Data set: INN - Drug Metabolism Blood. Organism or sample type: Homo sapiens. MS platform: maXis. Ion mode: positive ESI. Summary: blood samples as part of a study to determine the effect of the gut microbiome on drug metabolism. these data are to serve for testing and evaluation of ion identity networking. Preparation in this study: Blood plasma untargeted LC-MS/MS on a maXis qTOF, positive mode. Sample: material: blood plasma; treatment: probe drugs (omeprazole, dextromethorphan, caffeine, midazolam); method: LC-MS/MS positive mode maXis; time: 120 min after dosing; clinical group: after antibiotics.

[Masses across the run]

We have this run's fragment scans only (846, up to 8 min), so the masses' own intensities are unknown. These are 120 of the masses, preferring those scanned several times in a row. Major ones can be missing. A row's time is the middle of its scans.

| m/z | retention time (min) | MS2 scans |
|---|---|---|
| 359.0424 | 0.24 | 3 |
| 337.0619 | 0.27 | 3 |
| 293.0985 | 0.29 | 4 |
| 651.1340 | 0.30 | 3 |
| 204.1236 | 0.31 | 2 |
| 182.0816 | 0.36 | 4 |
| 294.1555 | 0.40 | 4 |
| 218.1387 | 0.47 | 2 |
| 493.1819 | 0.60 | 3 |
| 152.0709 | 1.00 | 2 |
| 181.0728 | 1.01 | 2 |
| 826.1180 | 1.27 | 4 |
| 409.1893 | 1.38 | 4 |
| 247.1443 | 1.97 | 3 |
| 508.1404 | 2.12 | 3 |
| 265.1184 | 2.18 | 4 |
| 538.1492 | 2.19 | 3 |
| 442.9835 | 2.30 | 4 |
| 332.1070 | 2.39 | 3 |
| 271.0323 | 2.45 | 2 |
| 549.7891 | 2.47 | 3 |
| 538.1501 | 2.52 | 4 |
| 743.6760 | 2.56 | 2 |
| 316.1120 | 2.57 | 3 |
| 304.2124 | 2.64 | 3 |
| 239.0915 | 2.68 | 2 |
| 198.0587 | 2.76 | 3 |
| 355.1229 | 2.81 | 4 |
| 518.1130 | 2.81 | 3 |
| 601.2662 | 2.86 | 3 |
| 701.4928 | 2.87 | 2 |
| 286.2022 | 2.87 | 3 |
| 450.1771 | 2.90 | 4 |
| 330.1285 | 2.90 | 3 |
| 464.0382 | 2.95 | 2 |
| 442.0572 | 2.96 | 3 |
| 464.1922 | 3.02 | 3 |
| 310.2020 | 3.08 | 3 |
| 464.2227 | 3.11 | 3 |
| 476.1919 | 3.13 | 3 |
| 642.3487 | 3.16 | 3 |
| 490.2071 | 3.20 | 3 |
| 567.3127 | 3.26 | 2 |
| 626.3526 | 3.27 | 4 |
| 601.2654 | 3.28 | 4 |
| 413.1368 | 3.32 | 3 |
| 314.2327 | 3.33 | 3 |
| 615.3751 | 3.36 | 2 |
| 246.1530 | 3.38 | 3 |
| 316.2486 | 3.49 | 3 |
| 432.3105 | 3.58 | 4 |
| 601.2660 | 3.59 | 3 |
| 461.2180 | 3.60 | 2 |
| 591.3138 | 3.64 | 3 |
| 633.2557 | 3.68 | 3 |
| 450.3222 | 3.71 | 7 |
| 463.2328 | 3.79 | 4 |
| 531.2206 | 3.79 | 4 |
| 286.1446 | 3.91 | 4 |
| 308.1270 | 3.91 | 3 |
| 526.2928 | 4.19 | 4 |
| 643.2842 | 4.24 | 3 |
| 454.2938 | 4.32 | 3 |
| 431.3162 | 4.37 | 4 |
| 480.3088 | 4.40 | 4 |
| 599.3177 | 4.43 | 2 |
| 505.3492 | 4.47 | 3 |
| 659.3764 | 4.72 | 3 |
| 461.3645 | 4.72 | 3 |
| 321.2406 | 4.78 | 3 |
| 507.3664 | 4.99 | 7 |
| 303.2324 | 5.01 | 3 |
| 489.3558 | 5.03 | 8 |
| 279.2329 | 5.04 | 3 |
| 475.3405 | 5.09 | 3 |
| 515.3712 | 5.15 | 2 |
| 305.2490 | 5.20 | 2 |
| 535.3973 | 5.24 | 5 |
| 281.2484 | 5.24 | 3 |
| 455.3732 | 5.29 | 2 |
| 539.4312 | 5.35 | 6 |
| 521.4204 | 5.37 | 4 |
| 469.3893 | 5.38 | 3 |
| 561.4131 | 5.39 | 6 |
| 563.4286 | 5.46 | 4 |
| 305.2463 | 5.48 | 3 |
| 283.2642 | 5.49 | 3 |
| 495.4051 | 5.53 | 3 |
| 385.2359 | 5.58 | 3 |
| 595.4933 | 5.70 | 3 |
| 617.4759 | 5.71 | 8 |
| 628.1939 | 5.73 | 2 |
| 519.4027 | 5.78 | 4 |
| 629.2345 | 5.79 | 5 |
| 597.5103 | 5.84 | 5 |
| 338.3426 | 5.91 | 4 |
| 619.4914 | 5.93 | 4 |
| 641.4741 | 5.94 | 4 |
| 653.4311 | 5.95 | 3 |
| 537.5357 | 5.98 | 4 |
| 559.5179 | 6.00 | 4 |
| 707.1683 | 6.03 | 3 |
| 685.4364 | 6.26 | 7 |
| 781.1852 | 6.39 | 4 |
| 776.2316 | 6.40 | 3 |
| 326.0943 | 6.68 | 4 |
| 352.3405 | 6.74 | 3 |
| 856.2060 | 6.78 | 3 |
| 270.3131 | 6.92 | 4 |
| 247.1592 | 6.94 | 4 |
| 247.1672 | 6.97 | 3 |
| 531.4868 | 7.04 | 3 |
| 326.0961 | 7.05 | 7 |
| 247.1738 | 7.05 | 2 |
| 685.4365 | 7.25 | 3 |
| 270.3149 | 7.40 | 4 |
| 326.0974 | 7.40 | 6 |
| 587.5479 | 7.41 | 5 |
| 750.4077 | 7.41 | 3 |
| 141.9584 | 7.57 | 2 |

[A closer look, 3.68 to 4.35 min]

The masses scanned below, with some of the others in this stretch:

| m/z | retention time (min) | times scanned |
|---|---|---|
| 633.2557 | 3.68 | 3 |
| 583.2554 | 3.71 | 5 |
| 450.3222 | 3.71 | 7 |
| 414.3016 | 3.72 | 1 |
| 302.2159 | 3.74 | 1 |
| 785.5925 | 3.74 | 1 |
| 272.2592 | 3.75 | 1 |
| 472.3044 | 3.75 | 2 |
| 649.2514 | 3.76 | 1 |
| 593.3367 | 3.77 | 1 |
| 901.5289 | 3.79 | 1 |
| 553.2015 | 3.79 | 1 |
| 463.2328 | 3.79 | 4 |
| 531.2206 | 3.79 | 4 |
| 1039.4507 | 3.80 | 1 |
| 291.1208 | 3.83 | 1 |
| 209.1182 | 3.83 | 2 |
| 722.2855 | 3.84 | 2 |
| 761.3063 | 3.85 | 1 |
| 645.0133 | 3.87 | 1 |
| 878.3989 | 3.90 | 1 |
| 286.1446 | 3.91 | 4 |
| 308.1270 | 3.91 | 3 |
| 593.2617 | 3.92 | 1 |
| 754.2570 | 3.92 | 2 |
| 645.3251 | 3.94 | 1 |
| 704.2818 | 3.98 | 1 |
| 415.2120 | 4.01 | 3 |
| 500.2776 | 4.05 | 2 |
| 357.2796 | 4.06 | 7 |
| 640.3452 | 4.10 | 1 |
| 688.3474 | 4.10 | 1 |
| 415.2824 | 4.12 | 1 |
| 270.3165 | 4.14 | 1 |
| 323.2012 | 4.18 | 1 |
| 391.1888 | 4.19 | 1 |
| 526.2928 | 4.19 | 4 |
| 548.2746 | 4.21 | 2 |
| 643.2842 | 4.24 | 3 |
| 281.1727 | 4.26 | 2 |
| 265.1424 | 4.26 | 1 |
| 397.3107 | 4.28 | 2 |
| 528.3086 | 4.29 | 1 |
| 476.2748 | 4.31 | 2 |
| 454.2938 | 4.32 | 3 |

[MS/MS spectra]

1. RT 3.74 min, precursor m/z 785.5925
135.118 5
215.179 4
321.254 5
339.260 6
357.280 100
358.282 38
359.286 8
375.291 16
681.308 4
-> Composition C48H81O8+; not identified further. Estimated probability 0.98.
Assigned peaks: m/z 135.118 C10H15+; m/z 215.179 C16H23+; m/z 321.254 C24H33+; m/z 357.280 C24H37O2+; m/z 375.291 C24H39O3+

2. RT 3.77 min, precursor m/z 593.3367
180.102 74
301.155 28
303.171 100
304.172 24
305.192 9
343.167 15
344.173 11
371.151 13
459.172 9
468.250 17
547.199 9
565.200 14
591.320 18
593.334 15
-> Likely formula C33H44N4O6 ([M+H]+, ion C33H45N4O6+). Estimated probability 0.91.
Assigned peaks: m/z 180.102 C10H14NO2+; m/z 301.155 C17H21N2O3+; m/z 303.171 C17H23N2O3+; m/z 305.192 C22H25O+; m/z 371.151 C21H23O6+; m/z 593.334 C33H45N4O6+ precursor
Chance of each structure for C33H44N4O6 [M+H]+: Urobilinogen, CCC1=C(C)C(Cc2[nH]c(Cc3[nH]c(CC4NC(=O)C(C)=C4CC)c(C)c3CCC(=O)O)c(CCC(=O)O)c2C)NC1=O, p=47%; CCC1=C(C)C(Cc2[nH]c(Cc3[nH]c(CC4NC(=O)C(CC)=C4C)c(C)c3CCC(=O)O)c(CCC(=O)O)c2C)NC1=O, p=14%; none of these, p=39%

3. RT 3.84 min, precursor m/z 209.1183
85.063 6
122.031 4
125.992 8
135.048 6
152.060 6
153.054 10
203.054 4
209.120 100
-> Ion formula probably C12H17O3+.

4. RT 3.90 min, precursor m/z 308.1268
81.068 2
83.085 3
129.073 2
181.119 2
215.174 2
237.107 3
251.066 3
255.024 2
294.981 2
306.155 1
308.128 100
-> Composition C17H19NNaO3+; not identified further. Another ion of the same compound would help confirm this.

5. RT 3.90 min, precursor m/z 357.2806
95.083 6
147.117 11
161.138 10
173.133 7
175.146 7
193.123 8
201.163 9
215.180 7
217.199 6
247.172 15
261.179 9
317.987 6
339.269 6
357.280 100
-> Ion formula probably C24H37O2+.

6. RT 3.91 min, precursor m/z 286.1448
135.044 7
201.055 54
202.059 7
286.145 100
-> Level 2: Piperine | C17H19NO3 | [M+H]+ | O=C(C=CC=Cc1ccc2c(c1)OCO2)N1CCCCC1.
Assigned peaks: m/z 135.044 C8H7O2+; m/z 201.055 C12H9O3+ from *C(=O)C=CC=Cc1ccc2c(c1)OCO2; m/z 286.145 C17H20NO3+ precursor

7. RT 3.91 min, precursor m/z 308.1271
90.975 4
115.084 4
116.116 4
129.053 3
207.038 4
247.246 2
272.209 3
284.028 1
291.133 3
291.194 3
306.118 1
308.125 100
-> Comes out with scan 6, and the two masses fit one molecule, C17H19NO3, as [M+H]+ there and [M+Na]+ here. That would make the ion C17H19NNaO3+.

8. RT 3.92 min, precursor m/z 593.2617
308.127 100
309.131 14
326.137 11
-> Comes out with scan 6, and together they fit one molecule, C17H19NO3, as [M+H]+ there and [2M+Na]+ here. So this ion is probably C34H38N2NaO6+.

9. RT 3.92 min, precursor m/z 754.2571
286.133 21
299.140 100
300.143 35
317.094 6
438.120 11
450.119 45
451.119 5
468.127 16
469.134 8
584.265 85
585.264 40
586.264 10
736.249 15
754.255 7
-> Losses from the precursor: H2O to 736.249. Tentative formulas, best first: C34H44NO18+, score 0.64. The first would be C34H43NO18 as [M+H]+. If C34H44NO18+: peaks explained: 736.249 C34H42NO17+, 585.264 C32H41O10+, 469.134 C21H25O12+, 468.127 C24H22NO9+, 451.119 C21H23O11+, 450.119 C17H24NO13+, 317.094 C24H13O+, 299.140 C22H19O+. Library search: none.

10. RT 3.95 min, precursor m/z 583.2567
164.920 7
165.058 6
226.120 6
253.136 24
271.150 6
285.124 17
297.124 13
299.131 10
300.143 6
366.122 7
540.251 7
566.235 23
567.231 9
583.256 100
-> Ion formula probably C33H35N4O6+. A better scan would help confirm this. Estimated probability 0.78.
Assigned peaks: m/z 226.120 C10H16N3O3+; m/z 253.136 C16H17N2O+; m/z 271.150 C21H19+; m/z 300.143 C14H22NO6+; m/z 366.122 C23H16N3O2+; m/z 540.251 C32H34N3O5+ loss of HNCO; m/z 566.235 C33H32N3O6+ loss of NH3; m/z 583.256 C33H35N4O6+ precursor

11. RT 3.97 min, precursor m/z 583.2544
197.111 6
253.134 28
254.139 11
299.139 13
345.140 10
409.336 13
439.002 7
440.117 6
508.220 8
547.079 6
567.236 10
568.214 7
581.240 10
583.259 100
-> Ion formula probably C33H35N4O6+. A better scan would help confirm this. Estimated probability 0.79.
Assigned peaks: m/z 197.111 C6H17N2O5+; m/z 253.134 C16H17N2O+; m/z 299.139 C17H19N2O3+; m/z 345.140 C25H17N2+; m/z 440.117 C26H18NO6+; m/z 508.220 C31H30N3O4+ loss of C2H5NO2; m/z 583.259 C33H35N4O6+ precursor

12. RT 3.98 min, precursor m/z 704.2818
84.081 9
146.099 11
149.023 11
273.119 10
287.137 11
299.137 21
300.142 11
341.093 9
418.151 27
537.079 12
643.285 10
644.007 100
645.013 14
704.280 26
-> By mass alone: 84.081 C5H10N+. No confident formula. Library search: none.

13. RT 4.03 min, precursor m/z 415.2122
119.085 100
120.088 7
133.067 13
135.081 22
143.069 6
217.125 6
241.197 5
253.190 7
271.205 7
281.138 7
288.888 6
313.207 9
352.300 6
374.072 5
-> Likely formula C24H30O6 ([M+H]+, ion C24H31O6+). Estimated probability 0.77.
Assigned peaks: m/z 119.085 C9H11+; m/z 135.081 C9H11O+; m/z 143.069 C7H11O3+; m/z 241.197 C18H25+; m/z 271.205 C19H27O+; m/z 281.138 C15H21O5+

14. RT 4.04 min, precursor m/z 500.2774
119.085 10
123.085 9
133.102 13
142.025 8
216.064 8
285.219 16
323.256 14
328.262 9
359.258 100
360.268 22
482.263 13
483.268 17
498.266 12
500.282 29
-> Level 3: LPE 20:5 | C25H42NO7P | [M+H]+.
Assigned peaks: m/z 119.085 C9H11+; m/z 133.102 C10H13+; m/z 285.219 C20H29O+; m/z 323.256 C20H35O3+; m/z 328.262 C22H34NO+; m/z 359.258 C23H35O3+; m/z 360.268 C19H39NO3P+; m/z 482.263 C25H41NO6P+ loss of H2O; m/z 500.282 C25H43NO7P+ precursor

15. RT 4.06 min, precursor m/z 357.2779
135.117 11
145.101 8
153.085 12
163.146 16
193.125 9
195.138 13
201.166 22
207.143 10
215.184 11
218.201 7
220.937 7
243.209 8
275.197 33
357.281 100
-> Composition C24H37O2+; not identified further. A better scan would help confirm this.

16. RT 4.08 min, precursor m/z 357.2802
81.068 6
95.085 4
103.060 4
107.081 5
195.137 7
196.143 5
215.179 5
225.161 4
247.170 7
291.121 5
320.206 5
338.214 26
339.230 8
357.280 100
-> Composition C24H37O2+; not identified further. A better scan would help confirm this.

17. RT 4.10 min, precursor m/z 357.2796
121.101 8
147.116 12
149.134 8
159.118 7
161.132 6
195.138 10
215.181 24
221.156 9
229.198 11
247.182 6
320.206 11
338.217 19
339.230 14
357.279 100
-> Ion formula probably C24H37O2+.

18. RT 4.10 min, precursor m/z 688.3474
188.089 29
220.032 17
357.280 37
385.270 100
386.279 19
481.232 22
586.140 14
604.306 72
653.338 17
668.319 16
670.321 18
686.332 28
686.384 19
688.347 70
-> No confident formula. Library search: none.

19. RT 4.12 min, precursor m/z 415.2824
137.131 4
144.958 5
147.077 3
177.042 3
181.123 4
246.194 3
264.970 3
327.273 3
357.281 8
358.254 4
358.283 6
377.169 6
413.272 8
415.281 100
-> Ion formula probably C24H40NaO4+.

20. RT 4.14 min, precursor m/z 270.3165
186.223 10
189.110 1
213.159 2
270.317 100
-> Composition C18H40N+; not identified further. Estimated probability 0.95.
Assigned peaks: m/z 186.223 C12H28N+ loss of C6H12; m/z 270.317 C18H40N+ precursor

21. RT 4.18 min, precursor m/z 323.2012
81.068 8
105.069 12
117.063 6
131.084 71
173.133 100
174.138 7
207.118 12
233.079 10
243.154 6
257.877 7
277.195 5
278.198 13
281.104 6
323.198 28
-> Composition C22H27O2+; not identified further. A better scan would help confirm this. Estimated probability 0.95.
Assigned peaks: m/z 105.069 C8H9+; m/z 131.084 C10H11+; m/z 173.133 C13H17+; m/z 207.118 C16H15+; m/z 277.195 C21H25+ loss of CH2O2; m/z 323.198 C22H27O2+ precursor

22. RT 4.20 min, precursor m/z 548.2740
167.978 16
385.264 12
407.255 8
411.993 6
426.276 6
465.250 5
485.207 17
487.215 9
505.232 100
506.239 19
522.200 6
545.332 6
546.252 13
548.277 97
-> Probably LPE 22:6, C27H44NO7P, as [M+Na]+. Another ion of the same compound would help confirm this. Estimated probability 0.77.
Assigned peaks: m/z 505.232 C25H39NaO7P+ loss of C2H5N; m/z 548.277 C27H44NNaO7P+ precursor

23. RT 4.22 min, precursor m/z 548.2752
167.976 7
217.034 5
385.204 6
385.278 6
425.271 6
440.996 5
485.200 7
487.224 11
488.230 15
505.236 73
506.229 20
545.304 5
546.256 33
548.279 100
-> A weak lead: LPE 22:6, C27H44NO7P, [M+Na]+. Another ion of the same compound would help confirm this. Estimated probability 0.54.
Assigned peaks: m/z 385.278 C25H37O3+; m/z 487.224 C25H37NaO6P+ loss of C2H7NO; m/z 505.236 C25H39NaO7P+ loss of C2H5N; m/z 506.229 C24H38NNaO7P+ loss of C3H6; m/z 548.279 C27H44NNaO7P+ precursor

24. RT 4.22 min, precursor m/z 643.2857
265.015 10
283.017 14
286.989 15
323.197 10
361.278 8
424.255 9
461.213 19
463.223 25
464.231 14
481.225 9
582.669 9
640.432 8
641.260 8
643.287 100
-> Losses from the precursor: C6H12O6 to 463.223. Tentative formulas, best first: C33H43N2O11+, score 0.13. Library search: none.

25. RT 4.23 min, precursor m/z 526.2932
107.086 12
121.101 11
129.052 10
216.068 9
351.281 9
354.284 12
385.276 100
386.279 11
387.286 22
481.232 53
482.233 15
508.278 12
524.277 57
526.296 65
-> Comes out with scan 22, and the two masses fit one molecule, C27H44NO7P, as [M+Na]+ there and [M+H]+ here. So this ion is probably C27H45NO7P+.
Assigned peaks: m/z 107.086 C8H11+; m/z 121.101 C9H13+; m/z 216.068 C12H10NO3+; m/z 385.276 C25H37O3+; m/z 481.232 C25H38O7P+ loss of C2H7N; m/z 508.278 C27H43NO6P+ loss of H2O; m/z 526.296 C27H45NO7P+ precursor

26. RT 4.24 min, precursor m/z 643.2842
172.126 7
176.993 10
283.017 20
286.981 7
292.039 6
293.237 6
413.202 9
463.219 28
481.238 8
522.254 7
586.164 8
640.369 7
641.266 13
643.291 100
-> Losses from the precursor: C6H12O6 to 463.219. No confident formula. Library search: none.

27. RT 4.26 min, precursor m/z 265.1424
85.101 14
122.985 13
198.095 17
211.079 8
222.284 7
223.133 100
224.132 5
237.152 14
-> Composition C15H21O4+; not identified further. A better scan would help confirm this. Estimated probability 0.98.
Assigned peaks: m/z 85.101 C6H13+; m/z 223.133 C13H19O3+ loss of C2H2O

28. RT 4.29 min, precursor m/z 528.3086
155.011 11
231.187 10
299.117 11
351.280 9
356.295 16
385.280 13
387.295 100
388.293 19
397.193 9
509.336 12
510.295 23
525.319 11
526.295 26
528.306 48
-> lysophosphatidylethanolamine; LPE 22:5; C27H46NO7P; [M+H]+.
Assigned peaks: m/z 356.295 C24H38NO+; m/z 388.293 C21H43NO3P+; m/z 397.193 C24H30O3P+; m/z 510.295 C27H45NO6P+ loss of H2O; m/z 528.306 C27H47NO7P+ precursor

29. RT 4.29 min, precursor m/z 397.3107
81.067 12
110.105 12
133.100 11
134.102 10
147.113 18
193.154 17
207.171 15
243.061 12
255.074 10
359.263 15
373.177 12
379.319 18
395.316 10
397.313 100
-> Ion formula probably C27H41O2+. A better scan would help confirm this. Some main peaks are unassigned, so the spectrum may be mixed.

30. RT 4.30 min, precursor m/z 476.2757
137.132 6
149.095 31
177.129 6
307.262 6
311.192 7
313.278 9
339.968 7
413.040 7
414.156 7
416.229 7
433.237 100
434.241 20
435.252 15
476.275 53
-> A weak lead: LPE 16:0, C21H44NO7P, [M+Na]+. Estimated probability 0.51.
Assigned peaks: m/z 177.129 C12H17O+; m/z 433.237 C19H39NaO7P+ loss of C2H5N; m/z 476.275 C21H44NNaO7P+ precursor

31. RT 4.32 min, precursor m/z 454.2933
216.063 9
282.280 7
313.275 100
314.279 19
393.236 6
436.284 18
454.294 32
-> Comes out with scan 30, and together they fit one molecule, C21H44NO7P, as [M+Na]+ there and [M+H]+ here. Level 3: LPE 16:0 | C21H44NO7P | [M+H]+.
Assigned peaks: m/z 282.280 C18H36NO+; m/z 313.275 C19H37O3+; m/z 393.236 C19H38O6P+ loss of C2H7NO; m/z 436.284 C21H43NO6P+ loss of H2O; m/z 454.294 C21H45NO7P+ precursor

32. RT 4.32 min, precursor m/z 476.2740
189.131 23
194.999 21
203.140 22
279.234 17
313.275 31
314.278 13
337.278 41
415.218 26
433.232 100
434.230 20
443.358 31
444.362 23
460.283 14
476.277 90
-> Comes out with scan 31, and together they fit one molecule, C21H44NO7P, as [M+H]+ there and [M+Na]+ here. A weak lead: LPE 16:0, C21H44NO7P, [M+Na]+. Estimated probability 0.51.
Assigned peaks: m/z 279.234 C18H31O2+; m/z 313.275 C19H37O3+; m/z 415.218 C19H37NaO6P+ loss of C2H7NO; m/z 433.232 C19H39NaO7P+ loss of C2H5N; m/z 434.230 C18H38NNaO7P+ loss of C3H6; m/z 476.277 C21H44NNaO7P+ precursor

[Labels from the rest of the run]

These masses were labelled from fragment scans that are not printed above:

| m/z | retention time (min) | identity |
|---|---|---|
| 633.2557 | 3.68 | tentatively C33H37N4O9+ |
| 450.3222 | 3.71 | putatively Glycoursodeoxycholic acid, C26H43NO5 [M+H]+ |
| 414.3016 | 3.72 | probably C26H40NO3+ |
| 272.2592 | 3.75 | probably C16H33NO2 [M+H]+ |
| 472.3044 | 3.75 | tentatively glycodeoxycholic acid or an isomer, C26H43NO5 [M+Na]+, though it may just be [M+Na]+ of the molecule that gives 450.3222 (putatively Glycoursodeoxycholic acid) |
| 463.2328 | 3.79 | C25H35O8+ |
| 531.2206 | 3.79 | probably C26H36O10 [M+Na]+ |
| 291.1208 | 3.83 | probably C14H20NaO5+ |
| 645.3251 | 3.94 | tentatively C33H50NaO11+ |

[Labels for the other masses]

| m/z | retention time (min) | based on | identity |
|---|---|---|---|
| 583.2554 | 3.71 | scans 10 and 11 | tentatively C33H35N4O6+ |
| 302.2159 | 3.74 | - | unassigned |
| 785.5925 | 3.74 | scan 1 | C48H81O8+ |
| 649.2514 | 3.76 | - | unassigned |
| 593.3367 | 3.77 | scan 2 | probably C33H44N4O6 [M+H]+ |
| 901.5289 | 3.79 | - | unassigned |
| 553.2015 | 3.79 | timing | probably [M+2Na-H]+ of the molecule that gives 531.2206 (C26H36O10) |
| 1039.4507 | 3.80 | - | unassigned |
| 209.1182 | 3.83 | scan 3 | tentatively C12H17O3+ |
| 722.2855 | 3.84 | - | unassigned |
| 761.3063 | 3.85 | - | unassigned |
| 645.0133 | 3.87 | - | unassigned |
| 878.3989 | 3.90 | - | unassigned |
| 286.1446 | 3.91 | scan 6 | putatively Piperine, C17H19NO3 [M+H]+ |
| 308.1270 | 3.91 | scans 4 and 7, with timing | probably [M+Na]+ of the molecule that gives 286.1446 (putatively Piperine) |
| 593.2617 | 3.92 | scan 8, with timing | probably [2M+Na]+ of the molecule that gives 286.1446 (putatively Piperine) |
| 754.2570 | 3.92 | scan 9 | unassigned |
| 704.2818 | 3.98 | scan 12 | unassigned |
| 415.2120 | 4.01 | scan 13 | probably C24H30O6 [M+H]+ |
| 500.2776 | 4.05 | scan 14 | LPE 20:5, C25H42NO7P [M+H]+ |
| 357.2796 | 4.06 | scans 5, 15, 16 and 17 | tentatively C24H37O2+ |
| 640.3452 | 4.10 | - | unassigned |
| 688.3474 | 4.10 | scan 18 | unassigned |
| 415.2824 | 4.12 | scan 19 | tentatively C24H40NaO4+ |
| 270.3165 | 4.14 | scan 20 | C18H40N+ |
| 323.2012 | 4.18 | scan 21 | probably C22H27O2+ |
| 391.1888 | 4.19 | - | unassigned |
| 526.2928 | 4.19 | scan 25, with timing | probably [M+H]+ of the molecule that gives 548.2746 (likely LPE 22:6) |
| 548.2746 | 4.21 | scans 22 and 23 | likely LPE 22:6, C27H44NO7P [M+Na]+ |
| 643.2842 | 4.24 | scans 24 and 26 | unassigned |
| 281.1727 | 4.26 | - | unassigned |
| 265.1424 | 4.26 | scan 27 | probably C15H21O4+ |
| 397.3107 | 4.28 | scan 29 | tentatively C27H41O2+ (the spectrum may be mixed) |
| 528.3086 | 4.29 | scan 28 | LPE 22:5, C27H46NO7P [M+H]+ |
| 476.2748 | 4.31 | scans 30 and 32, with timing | probably [M+Na]+ of the molecule that gives 454.2938 (LPE 16:0) |
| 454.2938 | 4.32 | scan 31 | LPE 16:0, C21H44NO7P [M+H]+ |

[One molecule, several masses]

- At 3.79 min, 2 masses probably come from one molecule, C26H36O10: 531.2206 [M+Na]+ and 553.2015 [M+2Na-H]+.
- At 3.91 min, 3 masses probably come from one molecule, putatively Piperine (C17H19NO3): 286.1446 [M+H]+, 308.1270 [M+Na]+ and 593.2617 [2M+Na]+.
- At 4.21 min, 2 masses probably come from one molecule, likely LPE 22:6 (C27H44NO7P): 548.2746 [M+Na]+ and 526.2928 [M+H]+.
- At 4.32 min, 2 masses probably come from one molecule, LPE 16:0 (C21H44NO7P): 454.2938 [M+H]+ and 476.2748 [M+Na]+.